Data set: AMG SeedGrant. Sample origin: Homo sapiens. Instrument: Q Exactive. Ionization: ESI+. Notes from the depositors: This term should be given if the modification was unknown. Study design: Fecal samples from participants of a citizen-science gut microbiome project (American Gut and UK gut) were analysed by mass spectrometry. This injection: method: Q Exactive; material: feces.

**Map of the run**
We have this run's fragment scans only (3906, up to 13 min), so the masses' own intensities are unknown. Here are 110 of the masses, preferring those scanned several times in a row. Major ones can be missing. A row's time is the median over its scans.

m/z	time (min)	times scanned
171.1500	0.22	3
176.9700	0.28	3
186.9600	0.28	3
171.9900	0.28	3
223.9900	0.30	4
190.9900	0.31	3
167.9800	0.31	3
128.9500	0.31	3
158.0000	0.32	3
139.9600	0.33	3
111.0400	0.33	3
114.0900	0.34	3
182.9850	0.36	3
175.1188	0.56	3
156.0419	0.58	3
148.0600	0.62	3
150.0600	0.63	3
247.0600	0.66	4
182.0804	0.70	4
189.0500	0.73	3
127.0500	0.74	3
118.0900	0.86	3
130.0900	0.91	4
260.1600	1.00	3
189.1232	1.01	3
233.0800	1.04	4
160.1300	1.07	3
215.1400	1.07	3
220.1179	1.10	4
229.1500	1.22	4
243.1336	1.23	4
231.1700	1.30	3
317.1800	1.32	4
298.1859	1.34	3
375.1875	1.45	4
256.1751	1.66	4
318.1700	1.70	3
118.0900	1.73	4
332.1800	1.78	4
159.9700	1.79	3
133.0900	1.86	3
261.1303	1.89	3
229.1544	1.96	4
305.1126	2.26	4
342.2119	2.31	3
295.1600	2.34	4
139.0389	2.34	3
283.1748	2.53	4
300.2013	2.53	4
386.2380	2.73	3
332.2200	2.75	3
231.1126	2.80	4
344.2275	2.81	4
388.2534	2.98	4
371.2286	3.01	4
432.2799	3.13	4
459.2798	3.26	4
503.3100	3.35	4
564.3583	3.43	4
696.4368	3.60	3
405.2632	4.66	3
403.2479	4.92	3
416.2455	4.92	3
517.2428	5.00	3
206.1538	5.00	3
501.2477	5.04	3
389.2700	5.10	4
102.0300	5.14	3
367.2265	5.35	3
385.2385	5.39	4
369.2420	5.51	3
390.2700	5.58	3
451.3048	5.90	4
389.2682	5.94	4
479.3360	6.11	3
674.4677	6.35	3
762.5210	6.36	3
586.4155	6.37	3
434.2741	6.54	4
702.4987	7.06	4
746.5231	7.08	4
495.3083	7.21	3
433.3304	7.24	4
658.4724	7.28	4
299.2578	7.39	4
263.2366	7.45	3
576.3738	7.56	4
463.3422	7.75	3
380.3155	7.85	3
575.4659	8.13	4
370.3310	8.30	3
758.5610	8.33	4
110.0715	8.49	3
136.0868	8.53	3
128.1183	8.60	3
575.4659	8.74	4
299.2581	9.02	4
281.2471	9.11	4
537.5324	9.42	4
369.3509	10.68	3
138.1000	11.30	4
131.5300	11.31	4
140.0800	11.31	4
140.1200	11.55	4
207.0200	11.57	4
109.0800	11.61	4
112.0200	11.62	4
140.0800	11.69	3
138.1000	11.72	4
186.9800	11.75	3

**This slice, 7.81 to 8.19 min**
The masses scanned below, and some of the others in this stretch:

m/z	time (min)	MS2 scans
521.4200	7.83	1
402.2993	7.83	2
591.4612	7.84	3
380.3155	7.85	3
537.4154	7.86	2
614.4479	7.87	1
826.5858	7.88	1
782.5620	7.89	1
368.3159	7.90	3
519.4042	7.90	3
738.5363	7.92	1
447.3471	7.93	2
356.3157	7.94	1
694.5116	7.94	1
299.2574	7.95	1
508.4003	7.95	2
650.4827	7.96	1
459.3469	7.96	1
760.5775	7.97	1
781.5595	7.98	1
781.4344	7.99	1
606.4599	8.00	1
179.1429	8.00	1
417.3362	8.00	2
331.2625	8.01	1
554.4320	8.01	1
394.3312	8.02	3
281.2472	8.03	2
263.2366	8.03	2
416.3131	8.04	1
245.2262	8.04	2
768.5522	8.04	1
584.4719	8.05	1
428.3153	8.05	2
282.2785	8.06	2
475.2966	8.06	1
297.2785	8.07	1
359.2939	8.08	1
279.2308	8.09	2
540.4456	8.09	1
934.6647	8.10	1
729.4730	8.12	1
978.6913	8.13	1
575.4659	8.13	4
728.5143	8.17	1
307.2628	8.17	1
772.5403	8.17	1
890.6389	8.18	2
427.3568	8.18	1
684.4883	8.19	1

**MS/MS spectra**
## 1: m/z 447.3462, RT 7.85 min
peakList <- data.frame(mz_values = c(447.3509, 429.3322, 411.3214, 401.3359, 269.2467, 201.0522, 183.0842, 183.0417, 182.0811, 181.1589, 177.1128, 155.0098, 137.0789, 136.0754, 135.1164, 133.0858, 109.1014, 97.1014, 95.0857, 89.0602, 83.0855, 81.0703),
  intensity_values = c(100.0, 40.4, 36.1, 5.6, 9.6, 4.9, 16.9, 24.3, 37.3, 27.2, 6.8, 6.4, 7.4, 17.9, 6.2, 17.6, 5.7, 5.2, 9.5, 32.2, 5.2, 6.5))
Low-mass fragments fit 136.0754 C8H10NO+, 135.1164 C10H15+, 133.0858 C6H13O3+, 109.1014 C8H13+, 97.1014 C7H13+, 95.0857 C7H11+, 89.0602 C4H9O2+, 83.0855 C6H11+, 81.0703 C6H9+. Often a marker: 136.0754 (tyrosine immonium), 133.0858 (polyethylene glycol unit), 89.0602 (polyethylene glycol unit); isomers are possible.

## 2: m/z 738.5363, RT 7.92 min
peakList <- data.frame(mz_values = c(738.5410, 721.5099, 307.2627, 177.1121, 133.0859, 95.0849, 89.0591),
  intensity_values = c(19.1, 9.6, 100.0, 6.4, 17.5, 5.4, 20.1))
Low-mass fragments fit 133.0859 C6H13O3+, 95.0849 C7H11+. Often a marker: 133.0859 (polyethylene glycol unit); isomers are possible.

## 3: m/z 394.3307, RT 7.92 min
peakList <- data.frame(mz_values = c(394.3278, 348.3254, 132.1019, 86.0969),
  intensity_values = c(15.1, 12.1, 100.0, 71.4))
FA 18:2 amide of leucine, C24H43NO3, [M+H]+ (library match). (N-acyl amide).
Peak formulas, by exact mass: 394.3278: precursor; 348.3254: C23H42NO+ loss of CH2O2; 132.1019: C6H14NO2+; 86.0969: C5H12N+

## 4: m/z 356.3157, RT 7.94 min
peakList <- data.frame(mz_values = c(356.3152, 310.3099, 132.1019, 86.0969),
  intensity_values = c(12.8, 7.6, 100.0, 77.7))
C21H41NO3, [M+H]+, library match (level 2). SMILES CCCCCCCCCCCCCCC(=O)NC(CC(C)C)C(=O)O Chain isomers are possible.
Peak formulas, by exact mass: 356.3152: precursor; 310.3099: C20H40NO+ loss of CH2O2; 132.1019: C6H14NO2+; 86.0969: C5H12N+

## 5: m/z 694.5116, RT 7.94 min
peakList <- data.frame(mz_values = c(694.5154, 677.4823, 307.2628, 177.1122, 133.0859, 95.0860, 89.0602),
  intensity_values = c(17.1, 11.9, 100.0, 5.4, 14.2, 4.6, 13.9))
Low-mass fragments fit 133.0859 C6H13O3+, 89.0602 C4H9O2+.

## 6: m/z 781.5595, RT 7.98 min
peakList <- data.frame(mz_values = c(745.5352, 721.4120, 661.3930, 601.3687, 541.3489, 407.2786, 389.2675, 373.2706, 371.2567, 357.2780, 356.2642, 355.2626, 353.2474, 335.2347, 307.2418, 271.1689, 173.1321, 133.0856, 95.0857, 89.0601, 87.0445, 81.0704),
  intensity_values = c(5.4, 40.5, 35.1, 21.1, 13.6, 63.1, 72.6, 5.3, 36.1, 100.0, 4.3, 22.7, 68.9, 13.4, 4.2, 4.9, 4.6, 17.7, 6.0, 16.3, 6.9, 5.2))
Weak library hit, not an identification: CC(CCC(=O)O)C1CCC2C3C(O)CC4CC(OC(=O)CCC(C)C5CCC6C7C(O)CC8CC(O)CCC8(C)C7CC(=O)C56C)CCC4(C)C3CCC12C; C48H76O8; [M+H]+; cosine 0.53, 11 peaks. Low-mass fragments fit 133.0856 C6H13O3+, 95.0857 C7H11+, 89.0601 C4H9O2+, 87.0445 C4H7O2+, 81.0704 C6H9+. Often a marker: 133.0856 (polyethylene glycol unit), 89.0601 (polyethylene glycol unit); isomers are possible.

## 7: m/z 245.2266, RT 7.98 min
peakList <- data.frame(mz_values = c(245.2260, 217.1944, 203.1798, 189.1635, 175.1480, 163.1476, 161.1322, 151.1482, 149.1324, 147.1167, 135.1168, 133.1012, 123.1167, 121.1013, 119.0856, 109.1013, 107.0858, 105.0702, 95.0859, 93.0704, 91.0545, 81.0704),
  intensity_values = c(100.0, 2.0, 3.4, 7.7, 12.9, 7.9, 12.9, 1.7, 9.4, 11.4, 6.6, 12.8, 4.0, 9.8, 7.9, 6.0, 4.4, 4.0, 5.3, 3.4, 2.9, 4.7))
Low-mass fragments fit 163.1476 C12H19+, 161.1322 C12H17+, 151.1482 C11H19+, 149.1324 C11H17+, 147.1167 C11H15+, 135.1168 C10H15+, 133.1012 C10H13+, 123.1167 C9H15+, 121.1013 C9H13+, 119.0856 C9H11+, 109.1013 C8H13+, 107.0858 C8H11+, 105.0702 C8H9+, 95.0859 C7H11+, 93.0704 C7H9+, 91.0545 C7H7+, 81.0704 C6H9+. Often a marker: 91.0545 (benzyl or tropylium); isomers are possible.

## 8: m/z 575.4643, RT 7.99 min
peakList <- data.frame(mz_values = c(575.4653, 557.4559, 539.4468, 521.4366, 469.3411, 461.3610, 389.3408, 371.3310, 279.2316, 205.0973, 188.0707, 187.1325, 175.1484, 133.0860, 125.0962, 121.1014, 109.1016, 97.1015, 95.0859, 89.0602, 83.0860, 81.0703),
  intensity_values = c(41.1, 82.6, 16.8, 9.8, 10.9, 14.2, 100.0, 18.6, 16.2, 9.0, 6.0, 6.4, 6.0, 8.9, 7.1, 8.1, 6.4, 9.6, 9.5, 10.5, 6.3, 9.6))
Low-mass fragments fit 133.0860 C6H13O3+, 125.0962 C8H13O+, 121.1014 C9H13+, 109.1016 C8H13+, 97.1015 C7H13+, 95.0859 C7H11+, 89.0602 C4H9O2+, 83.0860 C6H11+, 81.0703 C6H9+.

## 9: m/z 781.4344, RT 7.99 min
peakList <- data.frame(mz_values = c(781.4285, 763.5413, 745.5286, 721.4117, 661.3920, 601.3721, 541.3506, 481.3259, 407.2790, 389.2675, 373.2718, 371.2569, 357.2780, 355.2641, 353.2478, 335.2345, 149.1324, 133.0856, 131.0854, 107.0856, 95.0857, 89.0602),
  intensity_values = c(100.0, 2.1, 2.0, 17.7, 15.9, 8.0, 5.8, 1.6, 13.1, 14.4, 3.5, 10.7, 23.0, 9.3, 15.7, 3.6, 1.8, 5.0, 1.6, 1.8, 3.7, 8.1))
Low-mass fragments fit 149.1324 C11H17+, 133.0856 C6H13O3+, 131.0854 C10H11+, 107.0856 C8H11+, 95.0857 C7H11+, 89.0602 C4H9O2+. Often a marker: 133.0856 (polyethylene glycol unit), 89.0602 (polyethylene glycol unit); isomers are possible.

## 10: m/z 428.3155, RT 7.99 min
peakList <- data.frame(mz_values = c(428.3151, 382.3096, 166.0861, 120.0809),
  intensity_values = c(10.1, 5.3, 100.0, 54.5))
C27H41NO3, seen as [M+H]+: FA 18:2 amide of phenylalanine. (N-acyl amide).
Peak formulas, by exact mass: 428.3151: precursor; 382.3096: C26H40NO+ loss of CH2O2; 166.0861: C9H12NO2+; 120.0809: C8H10N+

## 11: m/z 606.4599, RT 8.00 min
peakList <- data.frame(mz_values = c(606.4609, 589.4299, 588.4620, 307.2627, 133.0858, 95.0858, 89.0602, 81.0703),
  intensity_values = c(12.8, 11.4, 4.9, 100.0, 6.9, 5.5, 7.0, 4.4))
Low-mass fragments fit 133.0858 C6H13O3+, 95.0858 C7H11+, 89.0602 C4H9O2+.

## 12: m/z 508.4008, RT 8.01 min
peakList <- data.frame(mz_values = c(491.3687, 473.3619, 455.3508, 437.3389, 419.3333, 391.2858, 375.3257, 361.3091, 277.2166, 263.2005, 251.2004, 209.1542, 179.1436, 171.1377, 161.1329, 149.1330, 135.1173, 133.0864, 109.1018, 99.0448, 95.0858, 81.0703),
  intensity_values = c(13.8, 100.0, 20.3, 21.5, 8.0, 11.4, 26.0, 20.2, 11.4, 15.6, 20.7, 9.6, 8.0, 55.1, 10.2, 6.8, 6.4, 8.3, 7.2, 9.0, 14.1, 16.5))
Low-mass fragments fit 171.1377 C10H19O2+, 161.1329 C12H17+, 149.1330 C11H17+, 135.1173 C10H15+, 133.0864 C6H13O3+, 109.1018 C8H13+, 95.0858 C7H11+, 81.0703 C6H9+.

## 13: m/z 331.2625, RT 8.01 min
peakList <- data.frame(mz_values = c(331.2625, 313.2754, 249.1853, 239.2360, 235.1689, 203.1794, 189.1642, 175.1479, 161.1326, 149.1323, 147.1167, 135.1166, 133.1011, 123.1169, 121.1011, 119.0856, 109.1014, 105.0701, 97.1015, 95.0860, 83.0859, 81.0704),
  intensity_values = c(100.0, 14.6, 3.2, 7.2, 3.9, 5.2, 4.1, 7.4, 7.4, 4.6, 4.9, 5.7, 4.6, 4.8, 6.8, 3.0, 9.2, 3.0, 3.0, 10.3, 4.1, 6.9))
Formula C22H34O2 ([M+H]+), rings plus double bonds: 6. No structure assigned.
Peak formulas, by exact mass: 331.2625: precursor; 249.1853: C16H25O2+ loss of C6H10; 239.2360: C16H31O+ loss of C6H4O; 235.1689: C15H23O2+ loss of C7H12; 203.1794: C15H23+; 189.1642: C14H21+; 175.1479: C13H19+; 161.1326: C12H17+; 149.1323: C11H17+; 147.1167: C11H15+; 135.1166: C10H15+; 133.1011: C10H13+; 123.1169: C9H15+; 121.1011: C9H13+; 119.0856: C9H11+; 109.1014: C8H13+; 105.0701: C8H9+; 97.1015: C7H13+; 95.0860: C7H11+; 83.0859: C6H11+; 81.0704: C6H9+

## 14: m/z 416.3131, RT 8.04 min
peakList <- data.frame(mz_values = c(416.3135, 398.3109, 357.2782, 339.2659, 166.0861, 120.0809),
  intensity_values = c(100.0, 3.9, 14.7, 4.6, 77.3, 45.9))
Comes out with scan 3, and the two masses fit one molecule, C24H43NO3, as [M+H]+ there and [M+Na]+ here. Going by this scan only: Low-mass fragments fit 120.0809 C8H10N+. Often a marker: 120.0809 (phenylalanine immonium); isomers are possible.

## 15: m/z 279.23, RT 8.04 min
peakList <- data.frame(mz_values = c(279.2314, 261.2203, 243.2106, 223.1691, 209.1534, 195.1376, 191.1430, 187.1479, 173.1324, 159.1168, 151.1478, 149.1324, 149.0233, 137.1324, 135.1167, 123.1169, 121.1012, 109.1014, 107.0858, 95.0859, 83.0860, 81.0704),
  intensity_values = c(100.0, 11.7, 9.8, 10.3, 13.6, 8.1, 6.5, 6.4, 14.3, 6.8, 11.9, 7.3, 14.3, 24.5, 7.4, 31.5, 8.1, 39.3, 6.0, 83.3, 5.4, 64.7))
Low-mass fragments fit 151.1478 C11H19+, 149.1324 C11H17+, 137.1324 C10H17+, 135.1167 C10H15+, 123.1169 C9H15+, 121.1012 C9H13+, 83.0860 C6H11+.

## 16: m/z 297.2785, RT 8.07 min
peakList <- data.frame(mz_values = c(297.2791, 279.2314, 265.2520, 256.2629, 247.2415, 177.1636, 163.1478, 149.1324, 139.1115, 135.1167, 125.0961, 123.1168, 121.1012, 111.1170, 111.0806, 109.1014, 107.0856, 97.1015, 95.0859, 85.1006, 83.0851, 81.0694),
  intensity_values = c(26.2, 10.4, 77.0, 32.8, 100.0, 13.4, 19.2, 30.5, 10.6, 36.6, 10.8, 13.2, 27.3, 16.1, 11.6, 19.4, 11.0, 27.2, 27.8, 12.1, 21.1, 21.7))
Formula only (level 4): C19H36O2, [M+H]+.
Peak formulas, by exact mass: 297.2791: precursor; 265.2520: C18H33O+ loss of CH4O; 247.2415: C18H31+; 163.1478: C12H19+; 149.1324: C11H17+; 139.1115: C9H15O+; 135.1167: C10H15+; 125.0961: C8H13O+; 123.1168: C9H15+; 121.1012: C9H13+; 111.1170: C8H15+; 111.0806: C7H11O+; 109.1014: C8H13+; 107.0856: C8H11+; 97.1015: C7H13+; 95.0859: C7H11+; 85.1006: C6H13+; 83.0851: C6H11+; 81.0694: C6H9+

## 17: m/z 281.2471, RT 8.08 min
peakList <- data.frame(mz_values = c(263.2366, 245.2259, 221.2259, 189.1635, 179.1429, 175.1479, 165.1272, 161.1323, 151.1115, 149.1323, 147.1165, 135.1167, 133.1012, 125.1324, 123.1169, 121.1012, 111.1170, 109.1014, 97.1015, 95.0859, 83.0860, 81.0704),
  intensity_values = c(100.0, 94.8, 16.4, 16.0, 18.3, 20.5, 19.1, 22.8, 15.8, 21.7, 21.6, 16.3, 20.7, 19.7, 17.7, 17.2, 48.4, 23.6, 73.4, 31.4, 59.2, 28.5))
C18H32O2, seen as [M+H]+: FA 18:2. Class: fatty acid.
Peak formulas, by exact mass: 263.2366: C18H31O+ loss of H2O; 245.2259: C18H29+ loss of 2 H2O; 221.2259: C16H29+ loss of C2H4O2; 179.1429: C12H19O+; 165.1272: C11H17O+; 151.1115: C10H15O+; 149.1323: C11H17+; 147.1165: C11H15+; 135.1167: C10H15+; 133.1012: C10H13+; 125.1324: C9H17+; 123.1169: C9H15+; 121.1012: C9H13+; 111.1170: C8H15+; 109.1014: C8H13+; 97.1015: C7H13+; 95.0859: C7H11+; 83.0860: C6H11+; 81.0704: C6H9+

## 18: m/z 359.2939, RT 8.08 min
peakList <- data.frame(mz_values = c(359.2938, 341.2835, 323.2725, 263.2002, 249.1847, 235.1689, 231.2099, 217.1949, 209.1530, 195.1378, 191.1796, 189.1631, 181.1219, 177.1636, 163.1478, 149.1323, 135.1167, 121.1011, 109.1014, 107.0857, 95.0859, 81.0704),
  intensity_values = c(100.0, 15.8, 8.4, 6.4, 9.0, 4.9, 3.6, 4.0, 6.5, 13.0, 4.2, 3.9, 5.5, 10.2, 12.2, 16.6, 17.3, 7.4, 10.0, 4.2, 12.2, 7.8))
[M+H-H2O]+ of Lithocholic acid (C24H40O3); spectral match. CC(CCC(=O)O)C1CCC2C3CCC4CC(O)CCC4(C)C3CCC12C. Class: Lipids and lipid-like molecules / Steroids and steroid derivatives.
Peak formulas, by exact mass: 359.2938: precursor; 341.2835: C24H37O+ loss of H2O; 323.2725: C24H35+ loss of 2 H2O; 263.2002: C17H27O2+ loss of C7H12; 249.1847: C16H25O2+; 235.1689: C15H23O2+; 231.2099: C17H27+; 217.1949: C16H25+; 209.1530: C13H21O2+; 195.1378: C12H19O2+; 191.1796: C14H23+; 189.1631: C14H21+; 181.1219: C11H17O2+; 177.1636: C13H21+; 163.1478: C12H19+; 149.1323: C11H17+; 135.1167: C10H15+; 121.1011: C9H13+; 109.1014: C8H13+; 107.0857: C8H11+; 95.0859: C7H11+; 81.0704: C6H9+

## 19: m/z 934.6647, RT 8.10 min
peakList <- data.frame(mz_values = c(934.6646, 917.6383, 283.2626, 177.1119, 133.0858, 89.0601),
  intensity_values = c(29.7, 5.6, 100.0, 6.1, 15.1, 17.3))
Low-mass fragments fit 133.0858 C6H13O3+, 89.0601 C4H9O2+. Often a marker: 133.0858 (polyethylene glycol unit), 89.0601 (polyethylene glycol unit); isomers are possible.

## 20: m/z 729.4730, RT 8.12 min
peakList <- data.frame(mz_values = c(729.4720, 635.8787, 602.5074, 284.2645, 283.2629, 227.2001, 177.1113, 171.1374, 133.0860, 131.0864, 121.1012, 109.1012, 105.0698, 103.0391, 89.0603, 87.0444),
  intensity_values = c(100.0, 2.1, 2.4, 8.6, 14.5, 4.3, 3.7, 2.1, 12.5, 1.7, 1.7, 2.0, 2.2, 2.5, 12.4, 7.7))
Low-mass fragments fit 133.0860 C6H13O3+, 121.1012 C9H13+, 109.1012 C8H13+, 105.0698 C8H9+, 103.0391 C4H7O3+, 89.0603 C4H9O2+, 87.0444 C4H7O2+. Often a marker: 133.0860 (polyethylene glycol unit), 89.0603 (polyethylene glycol unit); isomers are possible.

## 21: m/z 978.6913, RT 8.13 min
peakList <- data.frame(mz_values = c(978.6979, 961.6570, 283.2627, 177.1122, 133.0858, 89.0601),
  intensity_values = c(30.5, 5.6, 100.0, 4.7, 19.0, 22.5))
Low-mass fragments fit 133.0858 C6H13O3+, 89.0601 C4H9O2+. Often a marker: 133.0858 (polyethylene glycol unit), 89.0601 (polyethylene glycol unit); isomers are possible.

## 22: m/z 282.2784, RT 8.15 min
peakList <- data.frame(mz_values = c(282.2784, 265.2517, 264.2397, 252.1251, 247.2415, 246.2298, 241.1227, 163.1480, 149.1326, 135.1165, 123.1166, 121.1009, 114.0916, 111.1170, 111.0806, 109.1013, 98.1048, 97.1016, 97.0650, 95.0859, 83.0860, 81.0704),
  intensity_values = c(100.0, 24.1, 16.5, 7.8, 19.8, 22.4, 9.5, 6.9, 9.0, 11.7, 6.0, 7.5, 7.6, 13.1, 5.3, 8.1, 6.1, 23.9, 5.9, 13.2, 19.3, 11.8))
Low-mass fragments fit 123.1166 C9H15+, 114.0916 C6H12NO+, 111.1170 C8H15+, 111.0806 C7H11O+, 109.1013 C8H13+, 97.1016 C7H13+, 97.0650 C6H9O+, 95.0859 C7H11+, 83.0860 C6H11+, 81.0704 C6H9+.

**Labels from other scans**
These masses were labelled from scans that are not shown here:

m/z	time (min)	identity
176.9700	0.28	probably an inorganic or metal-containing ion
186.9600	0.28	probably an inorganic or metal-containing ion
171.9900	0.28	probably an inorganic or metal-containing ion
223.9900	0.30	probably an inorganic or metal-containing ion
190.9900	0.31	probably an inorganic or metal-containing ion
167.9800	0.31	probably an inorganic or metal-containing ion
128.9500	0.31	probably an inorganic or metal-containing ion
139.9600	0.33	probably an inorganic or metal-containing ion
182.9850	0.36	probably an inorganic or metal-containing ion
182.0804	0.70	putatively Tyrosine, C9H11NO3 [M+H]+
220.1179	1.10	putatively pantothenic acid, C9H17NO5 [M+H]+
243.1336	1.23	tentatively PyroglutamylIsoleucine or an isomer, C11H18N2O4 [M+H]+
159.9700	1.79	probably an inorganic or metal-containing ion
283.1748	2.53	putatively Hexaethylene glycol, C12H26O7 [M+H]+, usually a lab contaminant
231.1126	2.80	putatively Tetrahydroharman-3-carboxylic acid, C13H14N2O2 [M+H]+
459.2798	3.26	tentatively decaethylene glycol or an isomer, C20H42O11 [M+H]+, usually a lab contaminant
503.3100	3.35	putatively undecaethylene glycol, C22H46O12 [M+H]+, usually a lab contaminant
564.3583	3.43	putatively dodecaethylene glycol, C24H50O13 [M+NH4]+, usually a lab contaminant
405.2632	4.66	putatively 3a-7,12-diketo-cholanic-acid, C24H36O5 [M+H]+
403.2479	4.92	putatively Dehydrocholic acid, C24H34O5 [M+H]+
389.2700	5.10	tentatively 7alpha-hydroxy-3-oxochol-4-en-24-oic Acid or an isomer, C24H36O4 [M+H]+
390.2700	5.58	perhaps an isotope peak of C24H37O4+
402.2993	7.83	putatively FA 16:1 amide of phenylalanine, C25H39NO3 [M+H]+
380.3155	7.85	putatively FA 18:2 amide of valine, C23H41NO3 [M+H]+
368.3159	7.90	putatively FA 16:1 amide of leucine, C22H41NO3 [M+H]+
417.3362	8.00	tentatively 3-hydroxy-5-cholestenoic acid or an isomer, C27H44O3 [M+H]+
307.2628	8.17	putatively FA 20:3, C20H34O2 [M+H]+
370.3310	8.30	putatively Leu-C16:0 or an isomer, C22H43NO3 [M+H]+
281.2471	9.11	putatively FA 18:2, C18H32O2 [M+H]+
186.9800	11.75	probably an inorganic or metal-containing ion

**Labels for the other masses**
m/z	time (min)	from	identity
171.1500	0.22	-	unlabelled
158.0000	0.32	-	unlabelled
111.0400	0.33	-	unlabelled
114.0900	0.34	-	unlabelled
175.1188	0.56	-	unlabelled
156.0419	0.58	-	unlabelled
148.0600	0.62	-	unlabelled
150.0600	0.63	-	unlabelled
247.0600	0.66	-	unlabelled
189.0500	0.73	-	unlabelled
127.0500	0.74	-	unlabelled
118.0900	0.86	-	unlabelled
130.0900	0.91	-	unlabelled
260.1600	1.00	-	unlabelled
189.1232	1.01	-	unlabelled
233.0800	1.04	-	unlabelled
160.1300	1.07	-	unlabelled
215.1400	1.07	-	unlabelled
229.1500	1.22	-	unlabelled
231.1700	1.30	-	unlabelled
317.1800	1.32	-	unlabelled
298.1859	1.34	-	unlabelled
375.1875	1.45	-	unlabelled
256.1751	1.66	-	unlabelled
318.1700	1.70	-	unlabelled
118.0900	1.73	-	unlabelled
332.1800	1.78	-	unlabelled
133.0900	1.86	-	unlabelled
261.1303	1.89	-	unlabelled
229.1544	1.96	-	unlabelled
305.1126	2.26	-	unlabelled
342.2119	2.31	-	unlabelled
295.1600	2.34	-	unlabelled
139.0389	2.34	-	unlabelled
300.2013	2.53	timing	probably [M+NH4]+ of the molecule that gives 283.1748 (putatively Hexaethylene glycol), usually a lab contaminant
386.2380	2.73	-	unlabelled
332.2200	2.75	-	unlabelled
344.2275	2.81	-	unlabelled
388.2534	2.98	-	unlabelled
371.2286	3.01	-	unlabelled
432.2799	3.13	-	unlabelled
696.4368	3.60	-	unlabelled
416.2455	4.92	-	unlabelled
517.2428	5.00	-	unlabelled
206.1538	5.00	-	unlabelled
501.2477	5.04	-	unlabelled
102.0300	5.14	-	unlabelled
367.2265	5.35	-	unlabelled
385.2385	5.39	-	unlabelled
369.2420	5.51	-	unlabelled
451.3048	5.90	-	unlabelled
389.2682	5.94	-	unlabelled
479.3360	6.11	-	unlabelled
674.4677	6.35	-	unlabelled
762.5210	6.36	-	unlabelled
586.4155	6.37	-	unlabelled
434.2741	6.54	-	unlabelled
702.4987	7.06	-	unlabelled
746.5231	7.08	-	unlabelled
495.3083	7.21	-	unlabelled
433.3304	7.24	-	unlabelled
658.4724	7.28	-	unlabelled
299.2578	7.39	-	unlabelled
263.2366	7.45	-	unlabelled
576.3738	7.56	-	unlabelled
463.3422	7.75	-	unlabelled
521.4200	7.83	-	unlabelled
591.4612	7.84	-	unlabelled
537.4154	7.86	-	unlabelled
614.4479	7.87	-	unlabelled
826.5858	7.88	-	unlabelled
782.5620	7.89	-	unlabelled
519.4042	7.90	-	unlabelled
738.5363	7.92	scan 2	unlabelled
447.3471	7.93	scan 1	unlabelled
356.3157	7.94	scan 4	putatively CCCCCCCCCCCCCCC(=O)NC(CC(C)C)C(=O)O or an isomer, C21H41NO3 [M+H]+
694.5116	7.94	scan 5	unlabelled
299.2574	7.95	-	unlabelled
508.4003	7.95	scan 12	unlabelled
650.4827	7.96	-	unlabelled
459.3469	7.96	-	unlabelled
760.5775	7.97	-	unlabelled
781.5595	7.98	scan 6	unlabelled
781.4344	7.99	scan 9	unlabelled
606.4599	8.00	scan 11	unlabelled
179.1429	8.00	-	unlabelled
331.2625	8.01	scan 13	probably C22H34O2 [M+H]+
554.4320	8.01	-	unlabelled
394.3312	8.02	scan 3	putatively FA 18:2 amide of leucine, C24H43NO3 [M+H]+
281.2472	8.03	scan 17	putatively FA 18:2, C18H32O2 [M+H]+
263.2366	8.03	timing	probably [M+H-H2O]+ of the molecule that gives 281.2472 (putatively FA 18:2)
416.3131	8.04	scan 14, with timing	probably [M+Na]+ of the molecule that gives 394.3312 (putatively FA 18:2 amide of leucine)
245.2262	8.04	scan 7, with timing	probably [M+H-2H2O]+ of the molecule that gives 281.2472 (putatively FA 18:2)
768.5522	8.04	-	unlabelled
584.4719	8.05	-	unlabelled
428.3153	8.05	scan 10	putatively FA 18:2 amide of phenylalanine, C27H41NO3 [M+H]+
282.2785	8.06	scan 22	unlabelled
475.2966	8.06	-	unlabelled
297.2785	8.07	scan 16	probably C19H36O2 [M+H]+
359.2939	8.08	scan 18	putatively Lithocholic acid, C24H40O3 [M+H-H2O]+
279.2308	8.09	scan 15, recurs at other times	unlabelled (perhaps background, or a peak's tail)
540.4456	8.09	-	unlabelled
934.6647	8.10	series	likely an ethoxylated polymer, in a series 44.026 Da apart in neutral mass
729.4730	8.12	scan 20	unlabelled
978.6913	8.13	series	likely an ethoxylated polymer, in a series 44.026 Da apart in neutral mass
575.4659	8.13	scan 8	unlabelled
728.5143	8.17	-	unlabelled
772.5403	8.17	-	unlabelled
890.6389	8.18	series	likely an ethoxylated polymer, in a series 44.026 Da apart in neutral mass
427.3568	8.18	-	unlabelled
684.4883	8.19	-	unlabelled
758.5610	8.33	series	likely an ethoxylated polymer, in a series 44.026 Da apart in neutral mass
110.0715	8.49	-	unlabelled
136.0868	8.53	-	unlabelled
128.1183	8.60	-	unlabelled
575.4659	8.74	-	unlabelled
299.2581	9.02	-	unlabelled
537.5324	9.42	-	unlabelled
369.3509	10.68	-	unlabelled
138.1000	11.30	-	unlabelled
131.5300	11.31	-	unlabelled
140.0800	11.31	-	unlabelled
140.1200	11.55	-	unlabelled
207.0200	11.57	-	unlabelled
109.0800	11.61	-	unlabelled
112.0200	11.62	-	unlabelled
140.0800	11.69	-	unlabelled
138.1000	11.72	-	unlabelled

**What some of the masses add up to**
- At 2.53 min, 2 masses probably come from one molecule, putatively Hexaethylene glycol (C12H26O7), usually a lab contaminant: 283.1748 [M+H]+ and 300.2013 [M+NH4]+.
- At 8.02 min, 2 masses probably come from one molecule, putatively FA 18:2 amide of leucine (C24H43NO3): 394.3312 [M+H]+ and 416.3131 [M+Na]+.
- At 8.03 min, 3 masses probably come from one molecule, putatively FA 18:2 (C18H32O2): 281.2472 [M+H]+, 263.2366 [M+H-H2O]+ and 245.2262 [M+H-2H2O]+.